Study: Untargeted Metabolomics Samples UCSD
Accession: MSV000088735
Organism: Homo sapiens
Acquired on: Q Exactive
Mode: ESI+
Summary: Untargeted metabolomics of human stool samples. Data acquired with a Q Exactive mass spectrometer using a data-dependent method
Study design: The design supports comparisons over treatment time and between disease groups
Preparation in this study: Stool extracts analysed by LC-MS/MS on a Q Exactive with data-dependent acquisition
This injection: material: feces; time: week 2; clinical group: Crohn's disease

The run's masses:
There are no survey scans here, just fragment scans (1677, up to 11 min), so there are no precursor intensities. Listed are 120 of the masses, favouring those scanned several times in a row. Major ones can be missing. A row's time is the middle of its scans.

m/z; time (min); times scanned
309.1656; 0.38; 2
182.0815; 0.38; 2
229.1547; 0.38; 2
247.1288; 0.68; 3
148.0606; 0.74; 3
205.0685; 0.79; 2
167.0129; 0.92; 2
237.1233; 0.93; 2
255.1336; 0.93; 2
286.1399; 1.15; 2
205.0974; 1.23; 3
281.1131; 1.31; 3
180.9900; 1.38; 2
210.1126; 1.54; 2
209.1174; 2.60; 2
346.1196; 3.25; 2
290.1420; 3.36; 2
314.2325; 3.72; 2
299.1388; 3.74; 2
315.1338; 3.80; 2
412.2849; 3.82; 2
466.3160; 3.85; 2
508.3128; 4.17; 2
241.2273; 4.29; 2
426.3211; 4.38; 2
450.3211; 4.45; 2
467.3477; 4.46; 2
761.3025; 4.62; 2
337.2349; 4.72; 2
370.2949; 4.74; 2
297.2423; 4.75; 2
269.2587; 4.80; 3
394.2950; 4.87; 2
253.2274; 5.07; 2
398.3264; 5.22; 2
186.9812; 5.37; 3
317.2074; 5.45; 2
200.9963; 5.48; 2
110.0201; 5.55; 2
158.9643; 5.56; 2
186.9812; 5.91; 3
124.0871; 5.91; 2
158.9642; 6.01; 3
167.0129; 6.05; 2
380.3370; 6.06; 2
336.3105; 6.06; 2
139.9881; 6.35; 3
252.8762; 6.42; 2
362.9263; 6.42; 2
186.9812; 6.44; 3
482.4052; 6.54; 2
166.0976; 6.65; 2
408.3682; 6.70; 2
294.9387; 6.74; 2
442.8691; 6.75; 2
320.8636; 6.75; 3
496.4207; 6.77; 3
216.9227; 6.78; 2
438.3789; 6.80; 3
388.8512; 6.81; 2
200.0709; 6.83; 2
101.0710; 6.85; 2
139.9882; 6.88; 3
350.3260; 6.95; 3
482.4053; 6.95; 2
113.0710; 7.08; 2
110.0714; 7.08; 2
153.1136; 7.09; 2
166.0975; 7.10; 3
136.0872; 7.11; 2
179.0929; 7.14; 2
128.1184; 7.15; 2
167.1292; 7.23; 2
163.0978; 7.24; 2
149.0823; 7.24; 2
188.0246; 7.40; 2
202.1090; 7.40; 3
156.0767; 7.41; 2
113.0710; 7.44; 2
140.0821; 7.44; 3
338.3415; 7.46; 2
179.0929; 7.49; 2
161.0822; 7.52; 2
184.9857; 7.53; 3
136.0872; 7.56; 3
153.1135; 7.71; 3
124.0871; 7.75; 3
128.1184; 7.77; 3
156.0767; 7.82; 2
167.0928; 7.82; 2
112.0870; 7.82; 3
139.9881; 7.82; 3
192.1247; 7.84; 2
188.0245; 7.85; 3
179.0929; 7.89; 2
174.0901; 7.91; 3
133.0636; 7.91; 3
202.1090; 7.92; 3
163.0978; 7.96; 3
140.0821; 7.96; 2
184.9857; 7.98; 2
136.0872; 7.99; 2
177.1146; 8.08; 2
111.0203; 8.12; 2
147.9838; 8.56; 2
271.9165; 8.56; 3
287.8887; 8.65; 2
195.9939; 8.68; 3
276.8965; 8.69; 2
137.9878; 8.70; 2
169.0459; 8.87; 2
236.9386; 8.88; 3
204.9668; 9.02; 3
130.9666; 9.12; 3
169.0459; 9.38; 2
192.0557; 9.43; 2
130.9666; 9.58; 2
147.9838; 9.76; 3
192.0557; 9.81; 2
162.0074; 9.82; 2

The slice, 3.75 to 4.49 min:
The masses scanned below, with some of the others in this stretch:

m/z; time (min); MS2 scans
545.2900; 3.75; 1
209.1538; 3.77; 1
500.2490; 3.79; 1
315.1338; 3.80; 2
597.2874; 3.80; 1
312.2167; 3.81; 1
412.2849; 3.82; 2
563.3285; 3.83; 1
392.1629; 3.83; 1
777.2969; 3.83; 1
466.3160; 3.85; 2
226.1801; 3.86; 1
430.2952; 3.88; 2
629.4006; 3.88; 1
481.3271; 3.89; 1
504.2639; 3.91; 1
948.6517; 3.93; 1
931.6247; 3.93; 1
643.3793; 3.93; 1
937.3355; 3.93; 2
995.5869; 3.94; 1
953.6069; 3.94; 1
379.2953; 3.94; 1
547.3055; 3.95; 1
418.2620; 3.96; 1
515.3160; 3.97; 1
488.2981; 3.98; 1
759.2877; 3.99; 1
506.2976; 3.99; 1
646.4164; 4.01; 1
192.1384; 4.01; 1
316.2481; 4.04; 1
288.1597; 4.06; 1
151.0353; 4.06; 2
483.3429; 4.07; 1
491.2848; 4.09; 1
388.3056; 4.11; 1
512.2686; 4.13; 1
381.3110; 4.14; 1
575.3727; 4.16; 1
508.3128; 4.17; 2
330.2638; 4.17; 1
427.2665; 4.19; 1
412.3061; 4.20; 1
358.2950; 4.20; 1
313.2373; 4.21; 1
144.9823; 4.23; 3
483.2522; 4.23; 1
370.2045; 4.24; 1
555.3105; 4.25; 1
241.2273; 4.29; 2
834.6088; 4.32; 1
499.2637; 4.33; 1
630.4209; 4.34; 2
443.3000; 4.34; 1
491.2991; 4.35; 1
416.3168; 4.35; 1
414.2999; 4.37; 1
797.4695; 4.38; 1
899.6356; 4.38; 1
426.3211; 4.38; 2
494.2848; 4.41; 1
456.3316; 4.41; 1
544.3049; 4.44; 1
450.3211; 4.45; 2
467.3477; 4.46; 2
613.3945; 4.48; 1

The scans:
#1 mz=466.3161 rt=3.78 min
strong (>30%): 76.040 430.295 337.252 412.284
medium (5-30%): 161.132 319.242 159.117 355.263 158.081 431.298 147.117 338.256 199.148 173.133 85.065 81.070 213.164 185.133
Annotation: C26H43NO6, [M+H]+: glycohyocholic acid or an isomer (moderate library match). CC(CCC(=O)NCC(=O)O)C1CCC2C3C(O)C(O)C4CC(O)CCC4(C)C3CCC12C The spectrum does not separate it from glycocholic acid (CC(CCC(=O)NCC(=O)O)C1CCC2C3C(O)CC4CC(O)CCC4(C)C3CC(O)C12C).
Fragment ions:
  m/z 76.040 C2H6NO2+
  m/z 81.070 C6H9+
  m/z 85.065 C5H9O+
  m/z 147.117 C11H15+
  m/z 158.081 C7H12NO3+
  m/z 159.117 C12H15+
  m/z 161.132 C12H17+
  m/z 173.133 C13H17+
  m/z 185.133 C14H17+
  m/z 199.148 C15H19+
  m/z 213.164 C16H21+
  m/z 319.242 C24H31+
  m/z 337.252 C24H33O+
  m/z 355.263 C24H35O2+
  m/z 412.284 C26H38NO3+

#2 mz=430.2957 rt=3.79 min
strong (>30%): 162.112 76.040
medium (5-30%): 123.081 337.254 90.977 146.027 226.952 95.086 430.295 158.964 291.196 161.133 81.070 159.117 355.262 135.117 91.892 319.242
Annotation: Appears at about the same time as scan 1, and together they fit one molecule, C26H43NO6, as [M+H]+ there and [M+H-2H2O]+ here. So this ion is probably C26H40NO4+.
Fragment ions:
  m/z 76.040 C2H6NO2+
  m/z 81.070 C6H9+
  m/z 95.086 C7H11+
  m/z 123.081 C8H11O+
  m/z 135.117 C10H15+
  m/z 159.117 C12H15+
  m/z 161.133 C12H17+
  m/z 162.112 C7H16NO3+
  m/z 291.196 C18H27O3+
  m/z 319.242 C24H31+
  m/z 337.254 C24H33O+
  m/z 355.262 C24H35O2+
  m/z 430.295 precursor

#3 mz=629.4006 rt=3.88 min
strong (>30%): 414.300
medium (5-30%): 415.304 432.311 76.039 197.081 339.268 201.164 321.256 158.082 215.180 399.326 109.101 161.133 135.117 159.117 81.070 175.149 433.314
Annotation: Likely formula C32H53NO10 ([M+NH4]+, ion C32H57N2O10+). (p = 0.89). Likely class: Steroids and steroid derivatives.
Possible structures for C32H53NO10 [M+NH4]+ (probability):
  CC(CCC(=O)NCC(=O)O)C1CCC2C3C(O)CC4CC(OC5OC(CO)C(O)C(O)C5O)CCC4(C)C3CCC12C (in silico) (0.08)
  CC(CCC(=O)NCC(=O)O)C1CCC2C3CCC4CC(OC5OC(CO)C(O)C(O)C5O)CCC4(C)C3CC(O)C12C (0.03)
  CC(CCC(=O)NCC(=O)O)C1CCC2C3C(OC4OC(CO)C(O)C(O)C4O)CC4CC(O)CCC4(C)C3CCC12C (in silico) (0.03)
  other (0.86)
Fragment ions:
  m/z 76.039 C2H6NO2+
  m/z 81.070 C6H9+
  m/z 109.101 C8H13+
  m/z 135.117 C10H15+
  m/z 158.082 C7H12NO3+
  m/z 159.117 C12H15+
  m/z 161.133 C12H17+
  m/z 175.149 C13H19+
  m/z 197.081 C10H13O4+
  m/z 201.164 C15H21+
  m/z 215.180 C16H23+
  m/z 339.268 C24H35O+
  m/z 399.326 C27H43O2+
  m/z 432.311 C26H42NO4+

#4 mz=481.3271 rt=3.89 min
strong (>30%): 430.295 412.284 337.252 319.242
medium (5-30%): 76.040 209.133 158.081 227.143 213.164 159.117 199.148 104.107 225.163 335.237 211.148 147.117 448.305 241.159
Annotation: Likely formula C26H41NO6 ([M+NH4]+, ion C26H45N2O6+). (p = 0.91). Likely class: Steroids and steroid derivatives. A better scan would help confirm this.
Possible structures for C26H41NO6 [M+NH4]+ (probability):
  7-oxo-glycodeoxycholate, CC(CCC(=O)NCC(=O)O)C1CCC2C3C(=O)CC4CC(O)CCC4(C)C3CC(O)C12C (0.28)
  other (0.72)
Fragment ions:
  m/z 76.040 C2H6NO2+
  m/z 104.107 C5H14NO+
  m/z 147.117 C11H15+
  m/z 158.081 C7H12NO3+
  m/z 159.117 C12H15+
  m/z 199.148 C15H19+
  m/z 209.133 C16H17+
  m/z 211.148 C16H19+
  m/z 213.164 C16H21+
  m/z 225.163 C17H21+
  m/z 227.143 C16H19O+
  m/z 241.159 C17H21O+
  m/z 319.242 C24H31+
  m/z 335.237 C24H31O+
  m/z 337.252 C24H33O+

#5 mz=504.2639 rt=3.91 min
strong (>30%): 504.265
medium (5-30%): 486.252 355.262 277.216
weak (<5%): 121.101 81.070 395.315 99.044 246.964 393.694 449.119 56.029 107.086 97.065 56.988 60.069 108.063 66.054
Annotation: Best ion formula, uncertain: C24H42NO8S+. A better scan would help confirm this. (p = 0.52).
Fragment ions:
  m/z 81.070 C6H9+
  m/z 97.065 C6H9O+
  m/z 99.044 C5H7O2+
  m/z 107.086 C8H11+
  m/z 121.101 C9H13+
  m/z 277.216 C18H29O2+
  m/z 486.252 C24H40NO7S+
  m/z 504.265 precursor

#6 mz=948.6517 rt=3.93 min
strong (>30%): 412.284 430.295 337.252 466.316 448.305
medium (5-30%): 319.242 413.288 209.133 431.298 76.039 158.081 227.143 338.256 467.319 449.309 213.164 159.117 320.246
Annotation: Appears at about the same time as scan 1, and the two masses fit one molecule, C26H43NO6, as [M+H]+ there and [2M+NH4]+ here. From this scan alone: [2M+NH4]+ of C26H43NO6; probably glycocholic acid, CC(CCC(=O)NCC(=O)O)C1CCC2C3C(O)CC4CC(O)CCC4(C)C3CC(O)C12C or a near isomer. (p = 0.89). Likely class: Steroids and steroid derivatives. This ion alone may not settle the call.
Fragment ions:
  m/z 76.039 C2H6NO2+
  m/z 158.081 C7H12NO3+
  m/z 159.117 C12H15+
  m/z 209.133 C16H17+
  m/z 213.164 C16H21+
  m/z 227.143 C16H19O+
  m/z 319.242 C24H31+
  m/z 337.252 C24H33O+
  m/z 412.284 C26H38NO3+
  m/z 430.295 C26H40NO4+
  m/z 448.305 C26H42NO5+
  m/z 466.316 C26H44NO6+

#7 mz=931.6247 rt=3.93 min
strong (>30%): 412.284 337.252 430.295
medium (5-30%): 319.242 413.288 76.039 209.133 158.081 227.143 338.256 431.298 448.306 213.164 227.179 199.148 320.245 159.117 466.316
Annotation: Appears at about the same time as scan 6, and the two masses fit one molecule, C26H43NO6, as [2M+NH4]+ there and [2M+H]+ here. The ion is then C52H87N2O12+.
Fragment ions:
  m/z 76.039 C2H6NO2+
  m/z 158.081 C7H12NO3+
  m/z 159.117 C12H15+
  m/z 199.148 C15H19+
  m/z 209.133 C16H17+
  m/z 213.164 C16H21+
  m/z 227.143 C16H19O+
  m/z 227.179 C17H23+
  m/z 319.242 C24H31+
  m/z 337.252 C24H33O+
  m/z 412.284 C26H38NO3+
  m/z 430.295 C26H40NO4+
  m/z 448.306 C26H42NO5+
  m/z 466.316 C26H44NO6+

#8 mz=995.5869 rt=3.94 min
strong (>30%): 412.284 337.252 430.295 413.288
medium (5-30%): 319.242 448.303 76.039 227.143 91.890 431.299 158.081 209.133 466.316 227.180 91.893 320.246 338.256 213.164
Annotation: Low-mass fragments fit 158.081 C7H12NO3+, 76.039 C2H6NO2+.

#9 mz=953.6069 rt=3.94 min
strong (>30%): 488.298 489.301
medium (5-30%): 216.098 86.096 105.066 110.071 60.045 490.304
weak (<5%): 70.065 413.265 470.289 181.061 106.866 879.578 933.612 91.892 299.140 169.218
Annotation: Comes out with scan 6, and the two masses fit one molecule, C26H43NO6, as [2M+NH4]+ there and [2M+Na]+ here. The ion is then C52H86N2NaO12+.
Fragment ions:
  m/z 60.045 C2H6NO+
  m/z 70.065 C4H8N+
  m/z 86.096 C5H12N+
  m/z 105.066 C3H9N2O2+
  m/z 488.298 C26H43NNaO6+

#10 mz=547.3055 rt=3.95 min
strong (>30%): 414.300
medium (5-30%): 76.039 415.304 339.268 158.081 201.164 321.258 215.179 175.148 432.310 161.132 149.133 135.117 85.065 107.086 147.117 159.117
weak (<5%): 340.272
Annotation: Ion formula C26H47N2O8S+; adduct and structure open.

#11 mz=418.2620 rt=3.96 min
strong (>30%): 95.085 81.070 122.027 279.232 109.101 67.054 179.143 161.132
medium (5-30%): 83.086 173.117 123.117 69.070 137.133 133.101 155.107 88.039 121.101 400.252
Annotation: Likely formula C21H39NO5S ([M+H]+, ion C21H40NO5S+). (p = 0.87).
Possible structures for C21H39NO5S [M+H]+ (probability):
  CCCCCC(O)C(CC=CCCCCCCCC(=O)O)SCC(N)C(=O)O (in silico) (0.12)
  other (0.88)
Fragment ions:
  m/z 67.054 C5H7+
  m/z 69.070 C5H9+
  m/z 81.070 C6H9+
  m/z 83.086 C6H11+
  m/z 88.039 C3H6NO2+
  m/z 95.085 C7H11+
  m/z 109.101 C8H13+
  m/z 121.101 C9H13+
  m/z 122.027 C3H8NO2S+
  m/z 123.117 C9H15+
  m/z 133.101 C10H13+
  m/z 137.133 C10H17+
  m/z 155.107 C9H15O2+
  m/z 161.132 C12H17+
  m/z 173.117 C9H17O3+
  m/z 179.143 C12H19O+
  m/z 279.232 C18H31O2+
  m/z 400.252 C21H38NO4S+

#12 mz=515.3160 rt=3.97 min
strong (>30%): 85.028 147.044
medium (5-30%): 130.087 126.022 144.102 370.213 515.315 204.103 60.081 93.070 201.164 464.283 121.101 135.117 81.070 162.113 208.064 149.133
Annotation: Low-mass fragments fit 162.113 C7H16NO3+, 149.133 C11H17+, 144.102 C7H14NO2+, 135.117 C10H15+, 130.087 C6H12NO2+, 121.101 C9H13+, 93.070 C7H9+, 85.028 C4H5O2+, 81.070 C6H9+, 60.081 C3H10N+. Commonly read as 85.028 (the acylcarnitine marker), though other structures fit.

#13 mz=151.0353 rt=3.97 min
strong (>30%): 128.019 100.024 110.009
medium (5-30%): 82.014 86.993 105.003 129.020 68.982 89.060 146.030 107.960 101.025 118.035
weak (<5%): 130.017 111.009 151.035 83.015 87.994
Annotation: Probably not a sample metabolite as such: magnesium adduct ion, MgC5H7N2O2+. (p = 0.79)

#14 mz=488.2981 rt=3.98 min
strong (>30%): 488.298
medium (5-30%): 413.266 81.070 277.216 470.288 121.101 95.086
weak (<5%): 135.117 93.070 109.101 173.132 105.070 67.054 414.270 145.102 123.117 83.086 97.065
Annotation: Best ion formula, uncertain: C26H43NNaO6+. (p = 0.63).
Fragment ions:
  m/z 67.054 C5H7+
  m/z 81.070 C6H9+
  m/z 83.086 C6H11+
  m/z 93.070 C7H9+
  m/z 95.086 C7H11+
  m/z 97.065 C6H9O+
  m/z 105.070 C8H9+
  m/z 109.101 C8H13+
  m/z 121.101 C9H13+
  m/z 123.117 C9H15+
  m/z 135.117 C10H15+
  m/z 145.102 C11H13+
  m/z 173.132 C13H17+
  m/z 277.216 C18H29O2+
  m/z 413.266 C24H38NaO4+
  m/z 470.288 C26H41NNaO5+
  m/z 488.298 precursor

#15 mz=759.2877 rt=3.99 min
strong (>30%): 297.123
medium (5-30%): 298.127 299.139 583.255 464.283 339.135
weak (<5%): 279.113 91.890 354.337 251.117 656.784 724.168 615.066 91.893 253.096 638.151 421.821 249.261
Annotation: Likely formula C39H42N4O12 ([M+H]+, ion C39H43N4O12+). (p = 0.84).
Fragment ions:
  m/z 279.113 C17H15N2O2+
  m/z 297.123 C17H17N2O3+
  m/z 299.139 C17H19N2O3+
  m/z 339.135 C19H19N2O4+

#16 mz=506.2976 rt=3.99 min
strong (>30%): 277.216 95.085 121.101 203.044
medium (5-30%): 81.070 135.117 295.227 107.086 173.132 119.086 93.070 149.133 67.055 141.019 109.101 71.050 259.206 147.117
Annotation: Likely formula C24H40O10 ([M+NH4]+, ion C24H44NO10+). (p = 0.92).
Fragment ions:
  m/z 67.055 C5H7+
  m/z 71.050 C4H7O+
  m/z 81.070 C6H9+
  m/z 93.070 C7H9+
  m/z 95.085 C7H11+
  m/z 107.086 C8H11+
  m/z 109.101 C8H13+
  m/z 119.086 C9H11+
  m/z 121.101 C9H13+
  m/z 135.117 C10H15+
  m/z 141.019 C6H5O4+
  m/z 147.117 C11H15+
  m/z 149.133 C11H17+
  m/z 173.132 C13H17+
  m/z 259.206 C18H27O+
  m/z 277.216 C18H29O2+
  m/z 295.227 C18H31O3+

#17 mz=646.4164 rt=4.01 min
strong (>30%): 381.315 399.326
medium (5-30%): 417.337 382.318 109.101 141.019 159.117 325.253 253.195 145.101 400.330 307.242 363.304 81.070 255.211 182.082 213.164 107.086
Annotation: Likely formula C33H56O11 ([M+NH4]+, ion C33H60NO11+).

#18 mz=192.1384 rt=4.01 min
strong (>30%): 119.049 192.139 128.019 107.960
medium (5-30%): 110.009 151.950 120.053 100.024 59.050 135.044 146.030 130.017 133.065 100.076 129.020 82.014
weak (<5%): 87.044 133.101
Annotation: Ion formula C12H18NO+; adduct and structure open.

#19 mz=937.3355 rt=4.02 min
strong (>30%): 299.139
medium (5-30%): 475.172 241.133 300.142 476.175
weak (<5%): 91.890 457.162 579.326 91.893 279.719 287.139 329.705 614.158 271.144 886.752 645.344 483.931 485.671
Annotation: [M+H]+ of C45H52N4O18; a weak lead is Bilirubin diglucuronide, C=CC1=C(C)C(=Cc2[nH]c(Cc3[nH]c(C=C4NC(=O)C(C)=C4C=C)c(C)c3CCC(=O)OC3OC(C(=O)O)C(O)C(O)C3O)c(CCC(=O)OC3OC(C(=O)O)C(O)C(O)C3O)c2C)NC1=O or something close to it. (p = 0.52). Likely class: Tetrapyrroles and derivatives.
Possible structures for C45H52N4O18 [M+H]+ (probability):
  Bilirubin diglucuronide, C=CC1=C(C)C(=Cc2[nH]c(Cc3[nH]c(C=C4NC(=O)C(C)=C4C=C)c(C)c3CCC(=O)OC3OC(C(=O)O)C(O)C(O)C3O)c(CCC(=O)OC3OC(C(=O)O)C(O)C(O)C3O)c2C)NC1=O (0.36)
  other (0.64)
Fragment ions:
  m/z 241.133 C15H17N2O+
  m/z 299.139 C17H19N2O3+
  m/z 475.172 C23H27N2O9+

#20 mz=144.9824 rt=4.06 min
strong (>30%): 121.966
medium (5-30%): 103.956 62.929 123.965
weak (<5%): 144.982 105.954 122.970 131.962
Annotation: Likely inorganic or metal-containing ion. (p = 0.80)

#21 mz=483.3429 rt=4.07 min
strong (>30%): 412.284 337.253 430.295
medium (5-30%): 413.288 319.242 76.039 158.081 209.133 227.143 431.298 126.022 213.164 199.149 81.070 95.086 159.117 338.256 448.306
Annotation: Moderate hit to glycocholic acid, CC(CCC(=O)NCC(=O)O)C1CCC2C3C(O)CC4CC(O)CCC4(C)C3CC(O)C12C; C26H43NO6 as [M+NH4]+. The formula is firmer than the structure.
Fragment ions:
  m/z 76.039 C2H6NO2+
  m/z 81.070 C6H9+
  m/z 95.086 C7H11+
  m/z 158.081 C7H12NO3+
  m/z 159.117 C12H15+
  m/z 199.149 C15H19+
  m/z 209.133 C16H17+
  m/z 213.164 C16H21+
  m/z 227.143 C16H19O+
  m/z 319.242 C24H31+
  m/z 337.253 C24H33O+
  m/z 412.284 C26H38NO3+
  m/z 430.295 C26H40NO4+

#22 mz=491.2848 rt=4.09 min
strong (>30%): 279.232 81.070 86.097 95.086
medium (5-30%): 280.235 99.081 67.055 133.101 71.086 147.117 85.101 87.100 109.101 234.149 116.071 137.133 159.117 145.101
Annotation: Low-mass fragments fit 159.117 C12H15+, 147.117 C11H15+, 145.101 C11H13+, 137.133 C10H17+, 133.101 C10H13+, 116.071 C5H10NO2+, 109.101 C8H13+, 99.081 C6H11O+, 95.086 C7H11+, 86.097 C5H12N+, 85.101 C6H13+, 81.070 C6H9+, 71.086 C5H11+, 67.055 C5H7+. Commonly read as 86.097 (leucine or isoleucine immonium), though other structures fit.

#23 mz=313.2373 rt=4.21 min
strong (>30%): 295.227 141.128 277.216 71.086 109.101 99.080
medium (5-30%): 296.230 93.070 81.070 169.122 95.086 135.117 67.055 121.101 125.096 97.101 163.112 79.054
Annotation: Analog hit: FA 18:2;O | [M+H]+ | delta +15.9949 | +O. (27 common, 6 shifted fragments) That gives C18H32O4 ([M+H]+). The formula is firmer than the structure.
Fragment ions:
  m/z 67.055 C5H7+
  m/z 71.086 C5H11+
  m/z 79.054 C6H7+
  m/z 81.070 C6H9+
  m/z 93.070 C7H9+
  m/z 95.086 C7H11+
  m/z 97.101 C7H13+
  m/z 99.080 C6H11O+
  m/z 109.101 C8H13+
  m/z 121.101 C9H13+
  m/z 125.096 C8H13O+
  m/z 135.117 C10H15+
  m/z 163.112 C11H15O+
  m/z 169.122 C10H17O2+
  m/z 277.216 C18H29O2+
  m/z 295.227 C18H31O3+

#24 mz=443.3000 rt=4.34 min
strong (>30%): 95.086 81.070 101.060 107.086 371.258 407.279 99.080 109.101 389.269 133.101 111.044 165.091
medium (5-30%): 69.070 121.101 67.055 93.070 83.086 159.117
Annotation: Best ion formula, uncertain: C24H43O7+. This ion alone may not settle the call. (p = 0.74).
Fragment ions:
  m/z 67.055 C5H7+
  m/z 69.070 C5H9+
  m/z 81.070 C6H9+
  m/z 83.086 C6H11+
  m/z 93.070 C7H9+
  m/z 95.086 C7H11+
  m/z 99.080 C6H11O+
  m/z 101.060 C5H9O2+
  m/z 107.086 C8H11+
  m/z 109.101 C8H13+
  m/z 111.044 C6H7O2+
  m/z 121.101 C9H13+
  m/z 133.101 C10H13+
  m/z 159.117 C12H15+
  m/z 165.091 C10H13O2+
  m/z 371.258 C24H35O3+
  m/z 389.269 C24H37O4+
  m/z 407.279 C24H39O5+

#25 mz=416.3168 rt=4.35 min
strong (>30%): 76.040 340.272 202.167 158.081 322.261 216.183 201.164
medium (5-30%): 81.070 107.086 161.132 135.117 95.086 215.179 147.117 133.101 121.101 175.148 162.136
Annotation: [M+H-H2O]+ of C26H43NO4; a weak lead is Glycolithocholic acid, CC(CCC(=O)NCC(=O)O)C1CCC2C3CCC4CC(O)CCC4(C)C3CCC12C or something close to it. (p = 0.56).
Possible structures for C26H43NO4 [M+H-H2O]+ (probability):
  Glycolithocholic acid, CC(CCC(=O)NCC(=O)O)C1CCC2C3CCC4CC(O)CCC4(C)C3CCC12C (0.10)
  other (0.90)
Fragment ions:
  m/z 76.040 C2H6NO2+
  m/z 81.070 C6H9+
  m/z 95.086 C7H11+
  m/z 107.086 C8H11+
  m/z 121.101 C9H13+
  m/z 133.101 C10H13+
  m/z 135.117 C10H15+
  m/z 147.117 C11H15+
  m/z 158.081 C7H12NO3+
  m/z 161.132 C12H17+
  m/z 175.148 C13H19+
  m/z 201.164 C15H21+
  m/z 215.179 C16H23+

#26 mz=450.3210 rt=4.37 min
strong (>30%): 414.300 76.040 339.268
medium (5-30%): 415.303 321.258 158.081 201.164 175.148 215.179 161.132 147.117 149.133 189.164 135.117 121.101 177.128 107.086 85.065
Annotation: Level 2: Glycoursodeoxycholic acid | C26H43NO5 | [M+H]+ | CC(CCC(=O)NCC(=O)O)C1CCC2C3C(O)CC4CC(O)CCC4(C)C3CCC12C.
Fragment ions:
  m/z 76.040 C2H6NO2+
  m/z 85.065 C5H9O+
  m/z 107.086 C8H11+
  m/z 121.101 C9H13+
  m/z 135.117 C10H15+
  m/z 147.117 C11H15+
  m/z 149.133 C11H17+
  m/z 158.081 C7H12NO3+ (piece *C(C)CCC(=O)NCC(=O)O)
  m/z 161.132 C12H17+
  m/z 175.148 C13H19+
  m/z 177.128 C12H17O+
  m/z 189.164 C14H21+
  m/z 201.164 C15H21+
  m/z 215.179 C16H23+
  m/z 321.258 C24H33+
  m/z 339.268 C24H35O+
  m/z 414.300 C26H40NO3+

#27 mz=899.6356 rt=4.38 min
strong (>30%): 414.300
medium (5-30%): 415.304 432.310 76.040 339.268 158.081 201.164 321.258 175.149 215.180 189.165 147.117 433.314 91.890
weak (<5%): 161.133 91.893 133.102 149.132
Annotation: Elutes with scan 26, and the two masses fit one molecule, C26H43NO5, as [M+H]+ there and [2M+H]+ here. That would make the ion C52H87N2O10+.
Fragment ions:
  m/z 76.040 C2H6NO2+
  m/z 147.117 C11H15+
  m/z 158.081 C7H12NO3+
  m/z 161.133 C12H17+
  m/z 175.149 C13H19+
  m/z 189.165 C14H21+
  m/z 201.164 C15H21+
  m/z 215.180 C16H23+
  m/z 321.258 C24H33+
  m/z 339.268 C24H35O+
  m/z 414.300 C26H40NO3+
  m/z 432.310 C26H42NO4+

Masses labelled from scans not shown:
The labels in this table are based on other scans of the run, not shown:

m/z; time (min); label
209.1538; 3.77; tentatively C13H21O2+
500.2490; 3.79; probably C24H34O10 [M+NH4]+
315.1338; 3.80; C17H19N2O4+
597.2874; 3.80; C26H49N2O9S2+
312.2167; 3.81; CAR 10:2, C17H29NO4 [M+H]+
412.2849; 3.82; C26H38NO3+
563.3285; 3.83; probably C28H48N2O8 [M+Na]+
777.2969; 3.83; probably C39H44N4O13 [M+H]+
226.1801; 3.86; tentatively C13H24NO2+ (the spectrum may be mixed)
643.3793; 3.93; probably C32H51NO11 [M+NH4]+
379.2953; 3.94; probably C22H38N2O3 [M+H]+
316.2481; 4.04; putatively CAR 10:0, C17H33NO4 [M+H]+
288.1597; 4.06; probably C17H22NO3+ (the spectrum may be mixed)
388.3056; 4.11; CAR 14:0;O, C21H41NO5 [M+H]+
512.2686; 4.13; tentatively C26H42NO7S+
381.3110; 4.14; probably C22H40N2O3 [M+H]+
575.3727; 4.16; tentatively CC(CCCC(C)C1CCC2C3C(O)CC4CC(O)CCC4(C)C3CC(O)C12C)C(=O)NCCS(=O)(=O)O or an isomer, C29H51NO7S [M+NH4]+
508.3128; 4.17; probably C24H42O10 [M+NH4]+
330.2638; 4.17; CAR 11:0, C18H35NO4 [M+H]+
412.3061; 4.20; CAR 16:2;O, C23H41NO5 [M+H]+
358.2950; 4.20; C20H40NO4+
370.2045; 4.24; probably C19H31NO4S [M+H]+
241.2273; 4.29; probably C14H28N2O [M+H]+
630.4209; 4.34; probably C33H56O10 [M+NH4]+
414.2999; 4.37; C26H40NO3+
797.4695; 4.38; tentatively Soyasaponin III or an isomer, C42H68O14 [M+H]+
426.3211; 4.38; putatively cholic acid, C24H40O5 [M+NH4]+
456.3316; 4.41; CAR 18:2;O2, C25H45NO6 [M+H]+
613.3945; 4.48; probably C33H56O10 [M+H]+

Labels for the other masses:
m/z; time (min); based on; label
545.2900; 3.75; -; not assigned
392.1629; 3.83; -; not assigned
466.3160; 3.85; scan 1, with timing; tentatively glycohyocholic acid or an isomer, C26H43NO6 [M+H]+, though it may just be [M+H]+ of the molecule that gives 948.6517 (likely glycocholic acid or an isomer)
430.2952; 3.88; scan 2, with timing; probably [M+H-2H2O]+ of the molecule that gives 948.6517 (likely glycocholic acid or an isomer)
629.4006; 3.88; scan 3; probably C32H53NO10 [M+NH4]+
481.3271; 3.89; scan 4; probably C26H41NO6 [M+NH4]+
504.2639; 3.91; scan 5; tentatively C24H42NO8S+
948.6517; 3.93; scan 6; likely glycocholic acid or an isomer, C26H43NO6 [2M+NH4]+
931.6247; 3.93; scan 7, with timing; probably [2M+H]+ of the molecule that gives 948.6517 (likely glycocholic acid or an isomer)
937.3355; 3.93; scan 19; tentatively Bilirubin diglucuronide or an isomer, C45H52N4O18 [M+H]+
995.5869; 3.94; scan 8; not assigned
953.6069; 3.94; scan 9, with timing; probably [2M+Na]+ of the molecule that gives 948.6517 (likely glycocholic acid or an isomer)
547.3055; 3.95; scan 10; probably C26H47N2O8S+
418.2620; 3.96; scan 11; probably C21H39NO5S [M+H]+
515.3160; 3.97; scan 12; not assigned
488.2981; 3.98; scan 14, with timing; probably [M+Na]+ of the molecule that gives 483.3429 (tentatively glycocholic acid or an isomer)
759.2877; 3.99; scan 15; probably C39H42N4O12 [M+H]+
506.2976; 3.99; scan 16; probably C24H40O10 [M+NH4]+
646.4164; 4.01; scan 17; probably C33H56O11 [M+NH4]+
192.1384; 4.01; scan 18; probably C12H18NO+
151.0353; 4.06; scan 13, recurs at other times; probably a magnesium adduct ion (perhaps background, or a peak's tail)
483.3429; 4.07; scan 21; tentatively glycocholic acid or an isomer, C26H43NO6 [M+NH4]+
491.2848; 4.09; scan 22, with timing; probably [M+H]+ of the molecule that gives 508.3128 (C24H42O10)
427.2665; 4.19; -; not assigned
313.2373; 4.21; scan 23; probably C18H32O4 [M+H]+
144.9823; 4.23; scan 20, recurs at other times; probably an inorganic or metal-containing ion (perhaps background, or a peak's tail)
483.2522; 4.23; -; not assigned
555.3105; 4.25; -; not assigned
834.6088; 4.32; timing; probably [2M+NH4]+ of the molecule that gives 426.3211 (putatively cholic acid)
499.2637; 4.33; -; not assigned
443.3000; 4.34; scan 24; tentatively C24H43O7+
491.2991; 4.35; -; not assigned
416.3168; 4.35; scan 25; tentatively Glycolithocholic acid or an isomer, C26H43NO4 [M+H-H2O]+
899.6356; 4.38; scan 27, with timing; probably [2M+H]+ of the molecule that gives 450.3211 (putatively Glycoursodeoxycholic acid)
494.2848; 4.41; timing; probably [M+2Na-H]+ of the molecule that gives 450.3211 (putatively Glycoursodeoxycholic acid)
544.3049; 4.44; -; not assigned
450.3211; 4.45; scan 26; putatively Glycoursodeoxycholic acid, C26H43NO5 [M+H]+
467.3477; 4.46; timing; probably [M+NH4]+ of the molecule that gives 450.3211 (putatively Glycoursodeoxycholic acid)

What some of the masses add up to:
- At 3.93 min, 4 masses probably come from one molecule, likely glycocholic acid or an isomer (C26H43NO6): 948.6517 [2M+NH4]+, 430.2952 [M+H-2H2O]+, 931.6247 [2M+H]+ and 953.6069 [2M+Na]+.
- At 4.07 min, 2 masses probably come from one molecule, tentatively glycocholic acid or an isomer (C26H43NO6): 483.3429 [M+NH4]+ and 488.2981 [M+Na]+.
- At 4.17 min, 2 masses probably come from one molecule, C24H42O10: 508.3128 [M+NH4]+ and 491.2848 [M+H]+.
- At 4.38 min, 2 masses probably come from one molecule, putatively cholic acid (C24H40O5): 426.3211 [M+NH4]+ and 834.6088 [2M+NH4]+.
- At 4.45 min, 4 masses probably come from one molecule, putatively Glycoursodeoxycholic acid (C26H43NO5): 450.3211 [M+H]+, 467.3477 [M+NH4]+, 494.2848 [M+2Na-H]+ and 899.6356 [2M+H]+.